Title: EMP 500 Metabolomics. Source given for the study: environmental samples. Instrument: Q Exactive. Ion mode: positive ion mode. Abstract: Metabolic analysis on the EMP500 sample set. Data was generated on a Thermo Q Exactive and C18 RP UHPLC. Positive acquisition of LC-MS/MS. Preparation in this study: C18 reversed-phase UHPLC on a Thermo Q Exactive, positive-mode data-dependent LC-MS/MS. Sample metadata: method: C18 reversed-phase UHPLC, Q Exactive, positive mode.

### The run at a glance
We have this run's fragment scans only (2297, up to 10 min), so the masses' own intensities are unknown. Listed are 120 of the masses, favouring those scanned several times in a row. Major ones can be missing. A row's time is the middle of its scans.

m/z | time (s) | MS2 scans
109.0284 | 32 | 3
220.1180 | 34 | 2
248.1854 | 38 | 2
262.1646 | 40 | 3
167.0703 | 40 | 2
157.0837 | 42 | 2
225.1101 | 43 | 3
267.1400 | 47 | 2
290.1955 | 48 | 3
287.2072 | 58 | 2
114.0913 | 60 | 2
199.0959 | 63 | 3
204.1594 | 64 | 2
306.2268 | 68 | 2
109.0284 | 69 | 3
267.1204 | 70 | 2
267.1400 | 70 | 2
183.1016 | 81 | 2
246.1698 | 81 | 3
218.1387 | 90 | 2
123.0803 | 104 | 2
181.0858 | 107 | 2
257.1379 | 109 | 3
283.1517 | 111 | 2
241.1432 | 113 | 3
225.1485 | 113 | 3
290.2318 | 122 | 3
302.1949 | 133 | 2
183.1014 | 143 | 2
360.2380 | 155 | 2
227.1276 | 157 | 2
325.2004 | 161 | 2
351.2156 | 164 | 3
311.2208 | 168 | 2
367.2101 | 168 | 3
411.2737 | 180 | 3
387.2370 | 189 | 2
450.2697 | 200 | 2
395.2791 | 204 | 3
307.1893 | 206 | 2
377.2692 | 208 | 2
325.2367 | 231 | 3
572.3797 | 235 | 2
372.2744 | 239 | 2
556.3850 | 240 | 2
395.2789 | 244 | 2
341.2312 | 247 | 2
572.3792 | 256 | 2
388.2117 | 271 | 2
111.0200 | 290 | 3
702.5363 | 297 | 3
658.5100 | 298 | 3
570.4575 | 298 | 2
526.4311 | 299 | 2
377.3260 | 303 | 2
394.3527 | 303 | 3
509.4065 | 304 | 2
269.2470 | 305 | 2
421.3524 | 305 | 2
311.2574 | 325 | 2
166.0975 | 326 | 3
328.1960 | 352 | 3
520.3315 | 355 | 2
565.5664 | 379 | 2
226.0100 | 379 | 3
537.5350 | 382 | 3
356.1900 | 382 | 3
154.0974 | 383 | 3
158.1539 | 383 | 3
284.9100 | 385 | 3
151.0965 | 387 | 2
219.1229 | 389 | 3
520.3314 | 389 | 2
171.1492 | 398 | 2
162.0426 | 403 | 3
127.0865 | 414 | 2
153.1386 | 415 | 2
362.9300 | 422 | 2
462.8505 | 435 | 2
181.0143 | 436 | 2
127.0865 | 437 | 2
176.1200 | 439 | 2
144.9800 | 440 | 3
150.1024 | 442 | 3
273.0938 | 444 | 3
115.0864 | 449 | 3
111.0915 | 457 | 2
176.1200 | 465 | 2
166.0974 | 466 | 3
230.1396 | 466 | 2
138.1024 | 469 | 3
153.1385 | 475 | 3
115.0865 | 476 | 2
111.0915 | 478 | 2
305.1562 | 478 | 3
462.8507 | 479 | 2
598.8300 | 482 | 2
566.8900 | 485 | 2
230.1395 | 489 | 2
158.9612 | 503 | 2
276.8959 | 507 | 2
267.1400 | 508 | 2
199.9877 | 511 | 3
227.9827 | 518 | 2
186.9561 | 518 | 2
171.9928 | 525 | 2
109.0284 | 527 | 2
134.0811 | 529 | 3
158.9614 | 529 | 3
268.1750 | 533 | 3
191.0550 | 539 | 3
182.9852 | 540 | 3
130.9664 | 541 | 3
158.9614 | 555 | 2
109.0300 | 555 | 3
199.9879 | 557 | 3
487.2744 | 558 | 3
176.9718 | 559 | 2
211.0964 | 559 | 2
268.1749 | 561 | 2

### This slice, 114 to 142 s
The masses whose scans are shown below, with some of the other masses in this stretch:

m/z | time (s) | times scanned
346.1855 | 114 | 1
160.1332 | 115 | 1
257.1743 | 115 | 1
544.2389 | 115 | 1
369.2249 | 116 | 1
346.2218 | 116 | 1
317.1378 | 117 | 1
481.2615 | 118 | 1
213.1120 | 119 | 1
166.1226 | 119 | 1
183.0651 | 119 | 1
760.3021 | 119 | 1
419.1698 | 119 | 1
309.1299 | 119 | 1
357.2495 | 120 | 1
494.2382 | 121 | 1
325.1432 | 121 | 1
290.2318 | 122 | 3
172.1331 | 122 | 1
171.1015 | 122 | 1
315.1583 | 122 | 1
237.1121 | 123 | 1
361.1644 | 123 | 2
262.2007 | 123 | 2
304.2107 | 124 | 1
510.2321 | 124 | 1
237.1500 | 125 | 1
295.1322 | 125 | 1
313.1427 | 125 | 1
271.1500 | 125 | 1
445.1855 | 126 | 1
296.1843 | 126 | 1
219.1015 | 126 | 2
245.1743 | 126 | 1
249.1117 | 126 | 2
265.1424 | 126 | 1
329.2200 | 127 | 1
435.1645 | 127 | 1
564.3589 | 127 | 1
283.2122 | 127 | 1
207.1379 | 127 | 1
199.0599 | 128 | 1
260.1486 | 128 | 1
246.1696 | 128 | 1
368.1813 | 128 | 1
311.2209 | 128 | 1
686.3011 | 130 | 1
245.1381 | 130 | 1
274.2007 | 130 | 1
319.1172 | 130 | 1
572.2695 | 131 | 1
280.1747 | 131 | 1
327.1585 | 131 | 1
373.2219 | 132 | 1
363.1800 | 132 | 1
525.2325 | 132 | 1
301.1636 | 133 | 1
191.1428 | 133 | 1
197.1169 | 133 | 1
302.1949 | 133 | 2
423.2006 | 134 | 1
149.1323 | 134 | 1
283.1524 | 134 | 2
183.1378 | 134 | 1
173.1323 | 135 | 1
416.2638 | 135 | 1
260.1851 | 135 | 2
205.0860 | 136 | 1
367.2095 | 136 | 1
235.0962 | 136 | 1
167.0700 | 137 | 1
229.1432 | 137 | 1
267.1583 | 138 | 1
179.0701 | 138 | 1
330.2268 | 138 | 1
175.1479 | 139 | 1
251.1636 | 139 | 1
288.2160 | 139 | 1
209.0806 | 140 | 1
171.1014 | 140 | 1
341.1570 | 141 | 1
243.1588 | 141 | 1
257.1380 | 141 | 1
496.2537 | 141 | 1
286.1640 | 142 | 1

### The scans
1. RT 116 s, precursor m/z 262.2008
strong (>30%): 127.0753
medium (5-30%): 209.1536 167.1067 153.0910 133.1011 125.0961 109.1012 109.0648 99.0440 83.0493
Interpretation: Ion C13H28NO4+, likely [M+NH4]+ of C13H24O4; structure open.
Peak formulas, by exact mass:
  83.0493: C5H7O+
  99.0440: C5H7O2+
  109.0648: C7H9O+
  109.1012: C8H13+
  125.0961: C8H13O+
  127.0753: C7H11O2+
  133.1011: C10H13+
  167.1067: C10H15O2+
  209.1536: C13H21O2+ (2 H2O + NH3 lost)

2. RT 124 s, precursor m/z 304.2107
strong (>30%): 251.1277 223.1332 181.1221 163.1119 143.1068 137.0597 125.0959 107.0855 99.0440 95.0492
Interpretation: Tentative composition C15H30NO5+. This scan alone may not settle the call.
Peak formulas, by exact mass:
  95.0492: C6H7O+
  99.0440: C5H7O2+
  107.0855: C8H11+
  125.0959: C8H13O+
  137.0597: C8H9O2+
  143.1068: C8H15O2+
  163.1119: C11H15O+
  223.1332: C13H19O3+

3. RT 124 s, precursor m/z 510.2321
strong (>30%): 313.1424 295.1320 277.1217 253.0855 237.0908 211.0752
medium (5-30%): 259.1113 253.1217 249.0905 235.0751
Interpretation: Ion C25H36NO10+, likely [M+NH4]+ of C25H32O10; structure open.
Peak formulas, by exact mass:
  211.0752: C14H11O2+
  235.0751: C16H11O2+
  237.0908: C16H13O2+
  249.0905: C17H13O2+
  253.0855: C16H13O3+
  253.1217: C17H17O2+
  259.1113: C19H15O+
  277.1217: C19H17O2+
  313.1424: C19H21O4+

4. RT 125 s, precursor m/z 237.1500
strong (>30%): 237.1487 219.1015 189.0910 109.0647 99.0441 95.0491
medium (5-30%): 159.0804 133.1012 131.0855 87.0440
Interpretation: Small ions: 133.1012 C10H13+, 131.0855 C10H11+, 109.0647 C7H9O+, 99.0441 C5H7O2+, 95.0491 C6H7O+, 87.0440 C4H7O2+.

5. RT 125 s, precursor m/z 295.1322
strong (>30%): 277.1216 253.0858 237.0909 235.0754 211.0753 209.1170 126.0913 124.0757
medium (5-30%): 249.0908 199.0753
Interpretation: Tentative composition C19H19O3+. This ion alone may not settle the call.
Peak formulas, by exact mass:
  199.0753: C13H11O2+ (C6H8O lost)
  211.0753: C14H11O2+ (C5H8O lost)
  235.0754: C16H11O2+ (C3H8O lost)
  237.0909: C16H13O2+ (C3H6O lost)
  249.0908: C17H13O2+ (C2H6O lost)
  253.0858: C16H13O3+ (C3H6 lost)
  277.1216: C19H17O2+ (H2O lost)

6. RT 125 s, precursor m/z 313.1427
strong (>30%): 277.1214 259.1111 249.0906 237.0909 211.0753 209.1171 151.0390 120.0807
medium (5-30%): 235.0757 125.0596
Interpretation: Formula only (level 4): ion C19H21O4+; adduct uncertain.
Peak formulas, by exact mass:
  125.0596: C7H9O2+
  151.0390: C8H7O3+
  209.1171: C12H17O3+
  211.0753: C14H11O2+
  235.0757: C16H11O2+
  237.0909: C16H13O2+ (C3H8O2 lost)
  249.0906: C17H13O2+
  259.1111: C19H15O+ (3 H2O lost)
  277.1214: C19H17O2+ (2 H2O lost)

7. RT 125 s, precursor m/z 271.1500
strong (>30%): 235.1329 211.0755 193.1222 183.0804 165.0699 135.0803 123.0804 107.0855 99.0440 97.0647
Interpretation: Small ions: 107.0855 C8H11+.

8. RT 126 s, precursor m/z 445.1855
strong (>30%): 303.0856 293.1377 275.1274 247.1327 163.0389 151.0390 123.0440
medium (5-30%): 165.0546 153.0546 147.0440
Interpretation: Formula only (level 4): ion C24H29O8+; adduct uncertain.
Peak formulas, by exact mass:
  123.0440: C7H7O2+
  147.0440: C9H7O2+
  151.0390: C8H7O3+
  153.0546: C8H9O3+
  163.0389: C9H7O3+
  165.0546: C9H9O3+
  247.1327: C15H19O3+
  275.1274: C16H19O4+
  293.1377: C16H21O5+
  303.0856: C16H15O6+

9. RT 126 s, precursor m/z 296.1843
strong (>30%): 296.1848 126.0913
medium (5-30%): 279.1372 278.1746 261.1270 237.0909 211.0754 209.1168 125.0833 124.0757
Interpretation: Tentative composition C16H26NO4+. This scan alone may not settle the call.
Peak formulas, by exact mass:
  124.0757: C7H10NO+
  126.0913: C7H12NO+
  209.1168: C12H17O3+ (C4H9NO lost)
  278.1746: C16H24NO3+ (H2O lost)
  296.1848: C16H26NO4+ (precursor)

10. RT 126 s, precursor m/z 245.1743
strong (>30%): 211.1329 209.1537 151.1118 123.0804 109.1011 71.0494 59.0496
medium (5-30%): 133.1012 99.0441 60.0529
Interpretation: Elutes with scan 1, and together they fit one molecule, C13H24O4, as [M+NH4]+ there and [M+H]+ here. The ion is then C13H25O4+.
Peak formulas, by exact mass:
  59.0496: C3H7O+
  71.0494: C4H7O+
  99.0441: C5H7O2+
  109.1011: C8H13+
  123.0804: C8H11O+
  133.1012: C10H13+
  151.1118: C10H15O+
  209.1537: C13H21O2+ (2 H2O lost)
  211.1329: C12H19O3+

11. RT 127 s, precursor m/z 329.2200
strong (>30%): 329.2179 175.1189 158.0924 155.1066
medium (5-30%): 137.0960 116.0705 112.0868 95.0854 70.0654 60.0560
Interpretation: Ion C15H29N4O4+, likely [M+H]+ of C15H28N4O4; structure open.
Peak formulas, by exact mass:
  70.0654: C4H8N+
  95.0854: C7H11+
  112.0868: C5H10N3+
  116.0705: C5H10NO2+
  137.0960: C9H13O+
  155.1066: C9H15O2+
  158.0924: C6H12N3O2+
  175.1189: C6H15N4O2+
  329.2179: C15H29N4O4+ (precursor)

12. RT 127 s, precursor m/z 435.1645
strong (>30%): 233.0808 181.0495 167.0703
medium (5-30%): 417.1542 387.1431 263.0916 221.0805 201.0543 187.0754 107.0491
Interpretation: Ion C22H27O9+, likely [M+H]+ of C22H26O9; structure open.
Peak formulas, by exact mass:
  107.0491: C7H7O+
  167.0703: C9H11O3+
  181.0495: C9H9O4+
  187.0754: C12H11O2+
  201.0543: C12H9O3+
  221.0805: C12H13O4+
  233.0808: C13H13O4+
  263.0916: C14H15O5+
  387.1431: C21H23O7+ (CH4O2 lost)
  417.1542: C22H25O8+ (H2O lost)
Structure candidates for C22H26O9 [M+H]+, most likely first:
  Ciwujiatone, COc1cc(C(=O)C2COC(c3cc(OC)c(O)c(OC)c3)C2CO)cc(OC)c1O, p=0.45
  COc1cc(C2OCC3C2COC3(O)c2cc(OC)c(O)c(OC)c2)cc(OC)c1O (in silico), p=0.03
  none of these, p=0.52

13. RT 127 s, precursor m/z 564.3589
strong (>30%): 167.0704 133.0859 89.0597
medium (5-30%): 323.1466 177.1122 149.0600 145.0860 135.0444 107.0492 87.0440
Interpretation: Tentatively dodecaethylene glycol, OCCOCCOCCOCCOCCOCCOCCOCCOCCOCCOCCOCCO (C24H50O13, [M+NH4]+).
Peak formulas, by exact mass:
  87.0440: C4H7O2+
  89.0597: C4H9O2+
  107.0492: C7H7O+
  133.0859: C6H13O3+
  135.0444: C8H7O2+
  145.0860: C7H13O3+
  149.0600: C9H9O2+
  167.0704: C9H11O3+
  177.1122: C8H17O4+
Structure candidates for C24H50O13 [M+NH4]+, most likely first:
  dodecaethylene glycol, OCCOCCOCCOCCOCCOCCOCCOCCOCCOCCOCCOCCO, p=0.61
  none of these, p=0.39

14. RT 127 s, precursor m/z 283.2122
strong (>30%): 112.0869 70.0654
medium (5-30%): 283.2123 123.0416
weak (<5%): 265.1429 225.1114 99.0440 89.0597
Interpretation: Tentative formulas, best first: C14H27N4O2+ 0.30. Small ions: 112.0869 C5H10N3+, 70.0654 C4H8N+.

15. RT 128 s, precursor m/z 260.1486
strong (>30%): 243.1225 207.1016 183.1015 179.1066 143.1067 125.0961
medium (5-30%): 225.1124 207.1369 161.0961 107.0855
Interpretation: Ion C12H22NO5+, likely [M+NH4]+ of C12H18O5; structure open.
Peak formulas, by exact mass:
  107.0855: C8H11+
  125.0961: C8H13O+
  143.1067: C8H15O2+
  161.0961: C11H13O+
  179.1066: C11H15O2+
  183.1015: C10H15O3+ (C2H7NO2 lost)
  207.1016: C12H15O3+ (2 H2O + NH3 lost)
  225.1124: C12H17O4+ (H2O + NH3 lost)
  243.1225: C12H19O5+ (NH3 lost)

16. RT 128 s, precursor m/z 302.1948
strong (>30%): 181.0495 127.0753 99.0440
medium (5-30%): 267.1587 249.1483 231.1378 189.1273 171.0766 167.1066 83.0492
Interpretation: Ion C15H28NO5+, likely [M+NH4]+ of C15H24O5; structure open.
Peak formulas, by exact mass:
  83.0492: C5H7O+
  99.0440: C5H7O2+
  127.0753: C7H11O2+
  167.1066: C10H15O2+
  189.1273: C13H17O+
  231.1378: C15H19O2+
  249.1483: C15H21O3+ (2 H2O + NH3 lost)
  267.1587: C15H23O4+ (H2O + NH3 lost)

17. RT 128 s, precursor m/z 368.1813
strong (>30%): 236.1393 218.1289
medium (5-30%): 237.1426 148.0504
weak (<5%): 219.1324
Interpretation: Ion C17H26N3O6+, likely [M+H]+ of C17H25N3O6; structure open. Likely class: Pyrimidine nucleosides.
Peak formulas, by exact mass:
  148.0504: C7H6N3O+
  218.1289: C12H16N3O+
  236.1393: C12H18N3O2+
Structure candidates for C17H25N3O6 [M+H]+, most likely first:
  CCCCCC(O)c1cnc2ccn(C3OC(CO)C(O)C3O)c(=O)n12 (in silico), p=0.15
  none of these, p=0.85

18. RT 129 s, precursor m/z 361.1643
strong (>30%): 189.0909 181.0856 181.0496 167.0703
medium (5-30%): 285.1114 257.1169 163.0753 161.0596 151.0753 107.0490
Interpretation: Composition C20H25O6+; not identified further.
Peak formulas, by exact mass:
  107.0490: C7H7O+
  151.0753: C9H11O2+
  161.0596: C10H9O2+
  163.0753: C10H11O2+
  167.0703: C9H11O3+
  181.0496: C9H9O4+
  181.0856: C10H13O3+
  189.0909: C12H13O2+
  257.1169: C16H17O3+
  285.1114: C17H17O4+ (C3H8O2 lost)

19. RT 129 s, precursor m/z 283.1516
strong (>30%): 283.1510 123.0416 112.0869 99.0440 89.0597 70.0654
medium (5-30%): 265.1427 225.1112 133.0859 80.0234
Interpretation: Small ions: 133.0859 C6H13O3+, 112.0869 C5H10N3+, 99.0440 C5H7O2+, 89.0597 C4H9O2+, 70.0654 C4H8N+.

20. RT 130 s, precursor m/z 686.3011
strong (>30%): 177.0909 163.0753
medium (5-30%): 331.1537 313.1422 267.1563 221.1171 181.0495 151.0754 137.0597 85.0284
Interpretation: Ion C32H48NO15+, likely [M+NH4]+ of C32H44O15; structure open.
Peak formulas, by exact mass:
  85.0284: C4H5O2+
  137.0597: C8H9O2+
  151.0754: C9H11O2+
  163.0753: C10H11O2+
  177.0909: C11H13O2+
  181.0495: C9H9O4+
  221.1171: C13H17O3+
  313.1422: C19H21O4+
  331.1537: C19H23O5+
Structure candidates for C32H44O15 [M+NH4]+, most likely first:
  COc1cc(C2Oc3c(OC)cc(CCCO)cc3C2COC2OC(COC3OC(C)C(O)C(O)C3O)C(O)C(O)C2O)ccc1O, p=0.18
  COc1cc(C2Oc3c(OC)cc(CCCOC4OC(CO)C(O)C(O)C4O)cc3C2COC2OC(C)C(O)C(O)C2O)ccc1O, p=0.14
  COc1cc(C2Oc3c(OC)cc(CCCO)cc3C2COC2OC(CO)C(O)C(O)C2O)ccc1OC1OC(C)C(O)C(O)C1O (in silico), p=0.06
  none of these, p=0.62

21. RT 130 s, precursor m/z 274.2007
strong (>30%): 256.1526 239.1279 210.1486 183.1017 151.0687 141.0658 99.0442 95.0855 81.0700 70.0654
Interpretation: Composition C14H28NO4+; not identified further.
Peak formulas, by exact mass:
  81.0700: C6H9+
  95.0855: C7H11+
  99.0442: C5H7O2+
  210.1486: C12H20NO2+

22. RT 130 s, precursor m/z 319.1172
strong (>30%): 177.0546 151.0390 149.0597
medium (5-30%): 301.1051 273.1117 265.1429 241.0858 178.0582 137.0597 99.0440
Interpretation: Ion C17H19O6+, likely [M+H]+ of C17H18O6; structure open.
Peak formulas, by exact mass:
  99.0440: C5H7O2+
  137.0597: C8H9O2+
  149.0597: C9H9O2+
  151.0390: C8H7O3+
  177.0546: C10H9O3+
  241.0858: C15H13O3+ (C2H6O3 lost)
  273.1117: C16H17O4+ (CH2O2 lost)
Structure candidates for C17H18O6 [M+H]+, most likely first:
  COc1cc(C(=O)C(CO)c2ccc(O)c(OC)c2)ccc1O, p=0.41
  Erone, COc1cc(C(=O)C(CO)Oc2ccccc2OC)ccc1O, p=0.18
  COc1ccc(C(=O)C(O)Cc2ccc(O)c(OC)c2)c(O)c1, p=0.07
  COc1ccc(O)c(C(=O)C(CO)c2ccc(OC)c(O)c2)c1, p=0.04
  none of these, p=0.30

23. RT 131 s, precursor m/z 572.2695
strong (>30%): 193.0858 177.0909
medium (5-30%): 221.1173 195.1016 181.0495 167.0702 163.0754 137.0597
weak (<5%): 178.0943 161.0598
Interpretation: Ion C27H42NO12+, likely [M+NH4]+ of C27H38O12; structure open.
Peak formulas, by exact mass:
  137.0597: C8H9O2+
  161.0598: C10H9O2+
  163.0754: C10H11O2+
  167.0702: C9H11O3+
  177.0909: C11H13O2+
  181.0495: C9H9O4+
  193.0858: C11H13O3+
  195.1016: C11H15O3+
  221.1173: C13H17O3+

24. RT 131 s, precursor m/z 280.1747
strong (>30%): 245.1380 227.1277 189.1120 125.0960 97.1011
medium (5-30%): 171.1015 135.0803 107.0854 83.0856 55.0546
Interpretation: Ion C12H26NO6+, likely [M+NH4]+ of C12H22O6; structure open.
Peak formulas, by exact mass:
  55.0546: C4H7+
  83.0856: C6H11+
  97.1011: C7H13+
  107.0854: C8H11+
  125.0960: C8H13O+
  135.0803: C9H11O+
  171.1015: C9H15O3+
  189.1120: C9H17O4+ (C3H9NO2 lost)
  227.1277: C12H19O4+ (2 H2O + NH3 lost)
  245.1380: C12H21O5+ (H2O + NH3 lost)

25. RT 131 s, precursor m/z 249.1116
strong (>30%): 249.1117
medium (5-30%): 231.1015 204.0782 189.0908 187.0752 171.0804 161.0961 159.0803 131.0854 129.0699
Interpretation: Composition C14H17O4+; not identified further.
Peak formulas, by exact mass:
  129.0699: C10H9+
  131.0854: C10H11+
  159.0803: C11H11O+ (C3H6O3 lost)
  161.0961: C11H13O+ (C3H4O3 lost)
  171.0804: C12H11O+ (C2H6O3 lost)
  187.0752: C12H11O2+ (C2H6O2 lost)
  189.0908: C12H13O2+ (C2H4O2 lost)
  204.0782: C12H12O3+•
  231.1015: C14H15O3+ (H2O lost)
  249.1117: C14H17O4+ (precursor)

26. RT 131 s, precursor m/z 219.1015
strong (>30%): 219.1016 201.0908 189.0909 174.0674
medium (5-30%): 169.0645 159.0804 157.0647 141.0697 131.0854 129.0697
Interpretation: Composition C13H15O3+; not identified further.
Peak formulas, by exact mass:
  129.0697: C10H9+ (C3H6O3 lost)
  131.0854: C10H11+ (C3H4O3 lost)
  141.0697: C11H9+ (C2H6O3 lost)
  157.0647: C11H9O+ (C2H6O2 lost)
  159.0804: C11H11O+ (C2H4O2 lost)
  169.0645: C12H9O+
  174.0674: C11H10O2+•
  189.0909: C12H13O2+ (CH2O lost)
  201.0908: C13H13O2+ (H2O lost)
  219.1016: C13H15O3+ (precursor)

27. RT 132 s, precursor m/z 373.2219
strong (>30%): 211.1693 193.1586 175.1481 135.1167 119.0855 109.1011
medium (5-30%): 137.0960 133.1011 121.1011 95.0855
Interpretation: Ion C19H33O7+, likely [M+H]+ of C19H32O7; structure open.
Peak formulas, by exact mass:
  95.0855: C7H11+
  109.1011: C8H13+
  119.0855: C9H11+
  121.1011: C9H13+
  133.1011: C10H13+
  135.1167: C10H15+
  137.0960: C9H13O+
  175.1481: C13H19+
  193.1586: C13H21O+
  211.1693: C13H23O2+
Structure candidates for C19H32O7 [M+H]+, most likely first:
  CC1=CC(=O)CC(C)(C)C1CCC(C)OC1OC(CO)C(O)C(O)C1O, p=0.12
  none of these, p=0.88

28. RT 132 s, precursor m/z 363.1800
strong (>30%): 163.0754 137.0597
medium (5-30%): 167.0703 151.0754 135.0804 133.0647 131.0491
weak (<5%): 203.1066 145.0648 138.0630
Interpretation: Level 3: C20H26O6 | [M+H]+ | Secoisolariciresinol or isomer | COc1cc(CC(CO)C(CO)Cc2ccc(O)c(OC)c2)ccc1O.
Peak formulas, by exact mass:
  131.0491: C9H7O+
  133.0647: C9H9O+
  135.0804: C9H11O+
  137.0597: C8H9O2+
  145.0648: C10H9O+
  151.0754: C9H11O2+
  163.0754: C10H11O2+
  203.1066: C13H15O2+

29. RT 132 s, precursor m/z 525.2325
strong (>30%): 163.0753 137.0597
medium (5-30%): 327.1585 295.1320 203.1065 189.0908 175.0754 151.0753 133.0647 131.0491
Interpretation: Composition C26H37O11+; not identified further.
Peak formulas, by exact mass:
  131.0491: C9H7O+
  133.0647: C9H9O+
  137.0597: C8H9O2+
  151.0753: C9H11O2+
  163.0753: C10H11O2+
  175.0754: C11H11O2+
  189.0908: C12H13O2+
  203.1065: C13H15O2+
  327.1585: C20H23O4+

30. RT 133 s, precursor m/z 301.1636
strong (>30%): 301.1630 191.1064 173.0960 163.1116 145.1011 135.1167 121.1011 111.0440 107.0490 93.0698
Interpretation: Composition C15H25O6+; not identified further.
Peak formulas, by exact mass:
  93.0698: C7H9+
  107.0490: C7H7O+
  111.0440: C6H7O2+
  121.1011: C9H13+
  135.1167: C10H15+
  145.1011: C11H13+
  163.1116: C11H15O+
  173.0960: C12H13O+
  191.1064: C12H15O2+
  301.1630: C15H25O6+ (precursor)

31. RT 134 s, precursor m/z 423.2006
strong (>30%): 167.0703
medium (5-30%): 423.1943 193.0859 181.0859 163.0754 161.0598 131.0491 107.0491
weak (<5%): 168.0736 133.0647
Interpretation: Tentatively 5,5'-Dimethoxysecoisolariciresinol, COc1cc(CC(CO)C(CO)Cc2cc(OC)c(O)c(OC)c2)cc(OC)c1O (C22H30O8, [M+H]+).
Peak formulas, by exact mass:
  107.0491: C7H7O+
  131.0491: C9H7O+
  161.0598: C10H9O2+
  163.0754: C10H11O2+
  167.0703: C9H11O3+
  181.0859: C10H13O3+
  193.0859: C11H13O3+
Structure candidates for C22H30O8 [M+H]+, most likely first:
  5,5'-Dimethoxysecoisolariciresinol, COc1cc(CC(CO)C(CO)Cc2cc(OC)c(O)c(OC)c2)cc(OC)c1O, p=0.56
  COc1cc(CC(O)C(O)CC(O)CCc2cc(OC)c(O)c(OC)c2)ccc1O, p=0.04
  none of these, p=0.40

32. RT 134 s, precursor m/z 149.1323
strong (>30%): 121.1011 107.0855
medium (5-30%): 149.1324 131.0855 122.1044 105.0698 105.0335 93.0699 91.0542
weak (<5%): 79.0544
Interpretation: Composition C11H17+; not identified further.
Peak formulas, by exact mass:
  79.0544: C6H7+ (C5H10 lost)
  91.0542: C7H7+ (C4H10 lost)
  93.0699: C7H9+ (C4H8 lost)
  105.0698: C8H9+ (C3H8 lost)
  107.0855: C8H11+ (C3H6 lost)
  121.1011: C9H13+ (C2H4 lost)
  149.1324: C11H17+ (precursor)

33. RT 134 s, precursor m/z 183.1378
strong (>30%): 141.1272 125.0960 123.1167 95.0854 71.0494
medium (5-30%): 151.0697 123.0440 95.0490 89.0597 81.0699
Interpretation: Composition C11H19O2+; not identified further.
Peak formulas, by exact mass:
  71.0494: C4H7O+
  81.0699: C6H9+
  95.0490: C6H7O+ (C5H12O lost)
  95.0854: C7H11+ (C4H8O2 lost)
  123.1167: C9H15+ (C2H4O2 lost)
  125.0960: C8H13O+ (C3H6O lost)
  141.1272: C9H17O+ (C2H2O lost)

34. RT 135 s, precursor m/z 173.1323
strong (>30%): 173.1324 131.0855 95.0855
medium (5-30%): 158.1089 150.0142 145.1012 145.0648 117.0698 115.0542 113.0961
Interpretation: Composition C13H17+; not identified further.
Peak formulas, by exact mass:
  95.0855: C7H11+ (C6H6 lost)
  115.0542: C9H7+ (C4H10 lost)
  117.0698: C9H9+ (C4H8 lost)
  131.0855: C10H11+ (C3H6 lost)
  145.1012: C11H13+ (C2H4 lost)
  158.1089: C12H14+•
  173.1324: C13H17+ (precursor)

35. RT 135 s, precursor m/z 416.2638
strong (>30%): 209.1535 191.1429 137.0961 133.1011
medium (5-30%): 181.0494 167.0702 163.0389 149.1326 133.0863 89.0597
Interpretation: Ion C21H38NO7+, likely [M+NH4]+ of C21H34O7; structure open.
Peak formulas, by exact mass:
  89.0597: C4H9O2+
  133.0863: C6H13O3+
  133.1011: C10H13+
  137.0961: C9H13O+
  149.1326: C11H17+
  163.0389: C9H7O3+
  167.0702: C9H11O3+
  181.0494: C9H9O4+
  191.1429: C13H19O+
  209.1535: C13H21O2+

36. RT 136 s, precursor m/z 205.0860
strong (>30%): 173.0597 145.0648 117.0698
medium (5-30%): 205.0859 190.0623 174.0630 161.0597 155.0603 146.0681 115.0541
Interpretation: Composition C12H13O3+; not identified further.
Peak formulas, by exact mass:
  115.0541: C9H7+ (C3H6O3 lost)
  117.0698: C9H9+ (C3H4O3 lost)
  145.0648: C10H9O+ (C2H4O2 lost)
  161.0597: C10H9O2+ (C2H4O lost)
  173.0597: C11H9O2+ (CH4O lost)
  190.0623: C11H10O3+•
  205.0859: C12H13O3+ (precursor)

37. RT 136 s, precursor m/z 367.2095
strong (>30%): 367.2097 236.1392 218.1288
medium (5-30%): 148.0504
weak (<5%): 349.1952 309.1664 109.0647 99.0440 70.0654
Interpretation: [M+Na]+ of C18H32O6; a weak lead is delta14-9-PhytoF, CCC(O)C=CC(O)C1CC(O)C(CCCCCCCC(=O)O)O1 or something close to it.
Peak formulas, by exact mass:
  99.0440: C5H7O2+
  367.2097: C18H32NaO6+ (precursor)
Structure candidates for C18H32O6 [M+Na]+, most likely first:
  delta14-9-PhytoF, CCC(O)C=CC(O)C1CC(O)C(CCCCCCCC(=O)O)O1, p=0.14
  delta10-13-PhytoF, CCC1OC(C(O)C=CC(O)CCCCCCCC(=O)O)CC1O, p=0.06
  delta14-10-PhytoF, CCC(O)C=CC1OC(C(O)CCCCCCCC(=O)O)CC1O, p=0.06
  FA 18:2+4O, CCC(O)C1CC(O)C(C=CC(O)CCCCCCCC(=O)O)O1, p=0.06
  CCC(O)C1CC(O)C(CC=CCC(O)CCCCCC(=O)O)O1, p=0.05
  none of these, p=0.63

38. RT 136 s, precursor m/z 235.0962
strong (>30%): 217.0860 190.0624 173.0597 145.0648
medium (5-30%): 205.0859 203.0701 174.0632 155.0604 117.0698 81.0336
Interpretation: Composition C13H15O4+; not identified further.
Peak formulas, by exact mass:
  81.0336: C5H5O+
  117.0698: C9H9+
  145.0648: C10H9O+ (C3H6O3 lost)
  173.0597: C11H9O2+ (C2H6O2 lost)
  190.0624: C11H10O3+•
  203.0701: C12H11O3+ (CH4O lost)
  205.0859: C12H13O3+ (CH2O lost)
  217.0860: C13H13O3+ (H2O lost)

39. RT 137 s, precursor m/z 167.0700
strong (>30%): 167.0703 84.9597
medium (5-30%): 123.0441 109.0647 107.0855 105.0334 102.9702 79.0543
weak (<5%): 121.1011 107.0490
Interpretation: Composition C9H11O3+; not identified further.

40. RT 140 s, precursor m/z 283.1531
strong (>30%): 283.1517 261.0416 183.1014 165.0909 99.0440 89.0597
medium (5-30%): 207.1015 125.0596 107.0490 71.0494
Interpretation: Small ions: 125.0596 C7H9O2+, 107.0490 C7H7O+, 99.0440 C5H7O2+, 89.0597 C4H9O2+, 71.0494 C4H7O+.

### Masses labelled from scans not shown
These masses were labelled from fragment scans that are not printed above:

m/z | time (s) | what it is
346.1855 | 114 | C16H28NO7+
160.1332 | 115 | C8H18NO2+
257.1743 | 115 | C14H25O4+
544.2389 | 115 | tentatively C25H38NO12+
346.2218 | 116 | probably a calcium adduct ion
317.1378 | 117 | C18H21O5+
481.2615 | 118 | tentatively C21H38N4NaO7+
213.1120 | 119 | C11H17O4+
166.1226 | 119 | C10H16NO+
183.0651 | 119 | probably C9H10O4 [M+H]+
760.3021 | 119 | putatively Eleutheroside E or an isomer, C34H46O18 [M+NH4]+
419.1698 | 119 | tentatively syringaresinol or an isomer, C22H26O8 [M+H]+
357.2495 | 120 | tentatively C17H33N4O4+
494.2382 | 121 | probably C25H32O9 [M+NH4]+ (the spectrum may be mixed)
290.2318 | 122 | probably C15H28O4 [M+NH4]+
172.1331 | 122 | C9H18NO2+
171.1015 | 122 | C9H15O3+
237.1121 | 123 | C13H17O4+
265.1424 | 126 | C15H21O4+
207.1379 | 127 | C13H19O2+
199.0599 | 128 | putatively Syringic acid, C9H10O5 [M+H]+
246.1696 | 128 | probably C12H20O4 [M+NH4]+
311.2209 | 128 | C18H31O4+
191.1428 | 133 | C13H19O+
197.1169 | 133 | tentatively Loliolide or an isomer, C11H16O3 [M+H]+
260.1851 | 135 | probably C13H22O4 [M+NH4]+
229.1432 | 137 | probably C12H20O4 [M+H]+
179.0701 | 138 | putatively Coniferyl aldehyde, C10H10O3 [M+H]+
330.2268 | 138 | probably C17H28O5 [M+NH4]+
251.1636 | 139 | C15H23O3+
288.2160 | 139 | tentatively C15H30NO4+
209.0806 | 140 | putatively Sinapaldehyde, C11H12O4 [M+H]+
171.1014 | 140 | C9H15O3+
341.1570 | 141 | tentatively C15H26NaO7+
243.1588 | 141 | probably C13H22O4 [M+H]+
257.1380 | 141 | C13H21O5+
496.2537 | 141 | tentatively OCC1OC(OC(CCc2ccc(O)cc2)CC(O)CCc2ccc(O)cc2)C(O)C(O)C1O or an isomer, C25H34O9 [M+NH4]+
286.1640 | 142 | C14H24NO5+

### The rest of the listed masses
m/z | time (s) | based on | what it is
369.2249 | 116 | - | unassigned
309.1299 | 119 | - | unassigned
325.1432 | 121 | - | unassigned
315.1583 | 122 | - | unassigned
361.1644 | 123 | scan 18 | C20H25O6+
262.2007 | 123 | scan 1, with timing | probably [M+NH4]+ of the molecule that gives 245.1743 (C13H24O4)
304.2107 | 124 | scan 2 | tentatively C15H30NO5+
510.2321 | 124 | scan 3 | probably C25H32O10 [M+NH4]+
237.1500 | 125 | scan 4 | unassigned
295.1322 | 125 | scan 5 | tentatively C19H19O3+
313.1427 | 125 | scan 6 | C19H21O4+
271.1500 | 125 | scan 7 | unassigned
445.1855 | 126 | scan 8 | C24H29O8+
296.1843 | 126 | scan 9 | tentatively C16H26NO4+
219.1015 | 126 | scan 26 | C13H15O3+
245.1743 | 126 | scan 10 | probably C13H24O4 [M+H]+
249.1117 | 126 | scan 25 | C14H17O4+
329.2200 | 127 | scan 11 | probably C15H28N4O4 [M+H]+
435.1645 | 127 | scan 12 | probably C22H26O9 [M+H]+
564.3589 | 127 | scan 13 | tentatively dodecaethylene glycol, C24H50O13 [M+NH4]+, usually a lab contaminant
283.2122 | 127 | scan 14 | unassigned
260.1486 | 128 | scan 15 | probably C12H18O5 [M+NH4]+
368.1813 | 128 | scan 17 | probably C17H25N3O6 [M+H]+
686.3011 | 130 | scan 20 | probably C32H44O15 [M+NH4]+
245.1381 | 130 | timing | probably [M+H-H2O]+ of the molecule that gives 280.1747 (C12H22O6)
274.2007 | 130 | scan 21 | C14H28NO4+
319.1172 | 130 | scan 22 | probably C17H18O6 [M+H]+
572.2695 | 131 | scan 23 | probably C27H38O12 [M+NH4]+
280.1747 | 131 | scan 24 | probably C12H22O6 [M+NH4]+
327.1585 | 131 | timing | probably [M+H-2H2O]+ of the molecule that gives 363.1800 (tentatively Secoisolariciresinol or an isomer)
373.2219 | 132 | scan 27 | probably C19H32O7 [M+H]+
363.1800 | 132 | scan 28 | tentatively Secoisolariciresinol or an isomer, C20H26O6 [M+H]+
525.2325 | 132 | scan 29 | C26H37O11+
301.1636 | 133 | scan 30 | C15H25O6+
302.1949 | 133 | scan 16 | probably C15H24O5 [M+NH4]+
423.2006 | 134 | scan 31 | tentatively 5,5'-Dimethoxysecoisolariciresinol, C22H30O8 [M+H]+
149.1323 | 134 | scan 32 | C11H17+
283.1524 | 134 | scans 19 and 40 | unassigned
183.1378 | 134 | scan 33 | C11H19O2+
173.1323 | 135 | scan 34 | C13H17+
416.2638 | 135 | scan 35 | probably C21H34O7 [M+NH4]+
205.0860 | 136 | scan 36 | C12H13O3+
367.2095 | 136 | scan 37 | tentatively delta14-9-PhytoF or an isomer, C18H32O6 [M+Na]+
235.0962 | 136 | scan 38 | C13H15O4+
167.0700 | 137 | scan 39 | probably C9H11O3+
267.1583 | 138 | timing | probably [M+H-H2O]+ of the molecule that gives 302.1949 (C15H24O5)
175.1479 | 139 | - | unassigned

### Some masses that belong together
- At 126 s, 2 masses probably come from one molecule, C13H24O4: 245.1743 [M+H]+ and 262.2007 [M+NH4]+.
- At 131 s, 2 masses probably come from one molecule, C12H22O6: 280.1747 [M+NH4]+ and 245.1381 [M+H-H2O]+.
- At 132 s, 2 masses probably come from one molecule, tentatively Secoisolariciresinol or an isomer (C20H26O6): 363.1800 [M+H]+ and 327.1585 [M+H-2H2O]+.
- At 133 s, 2 masses probably come from one molecule, C15H24O5: 302.1949 [M+NH4]+ and 267.1583 [M+H-H2O]+.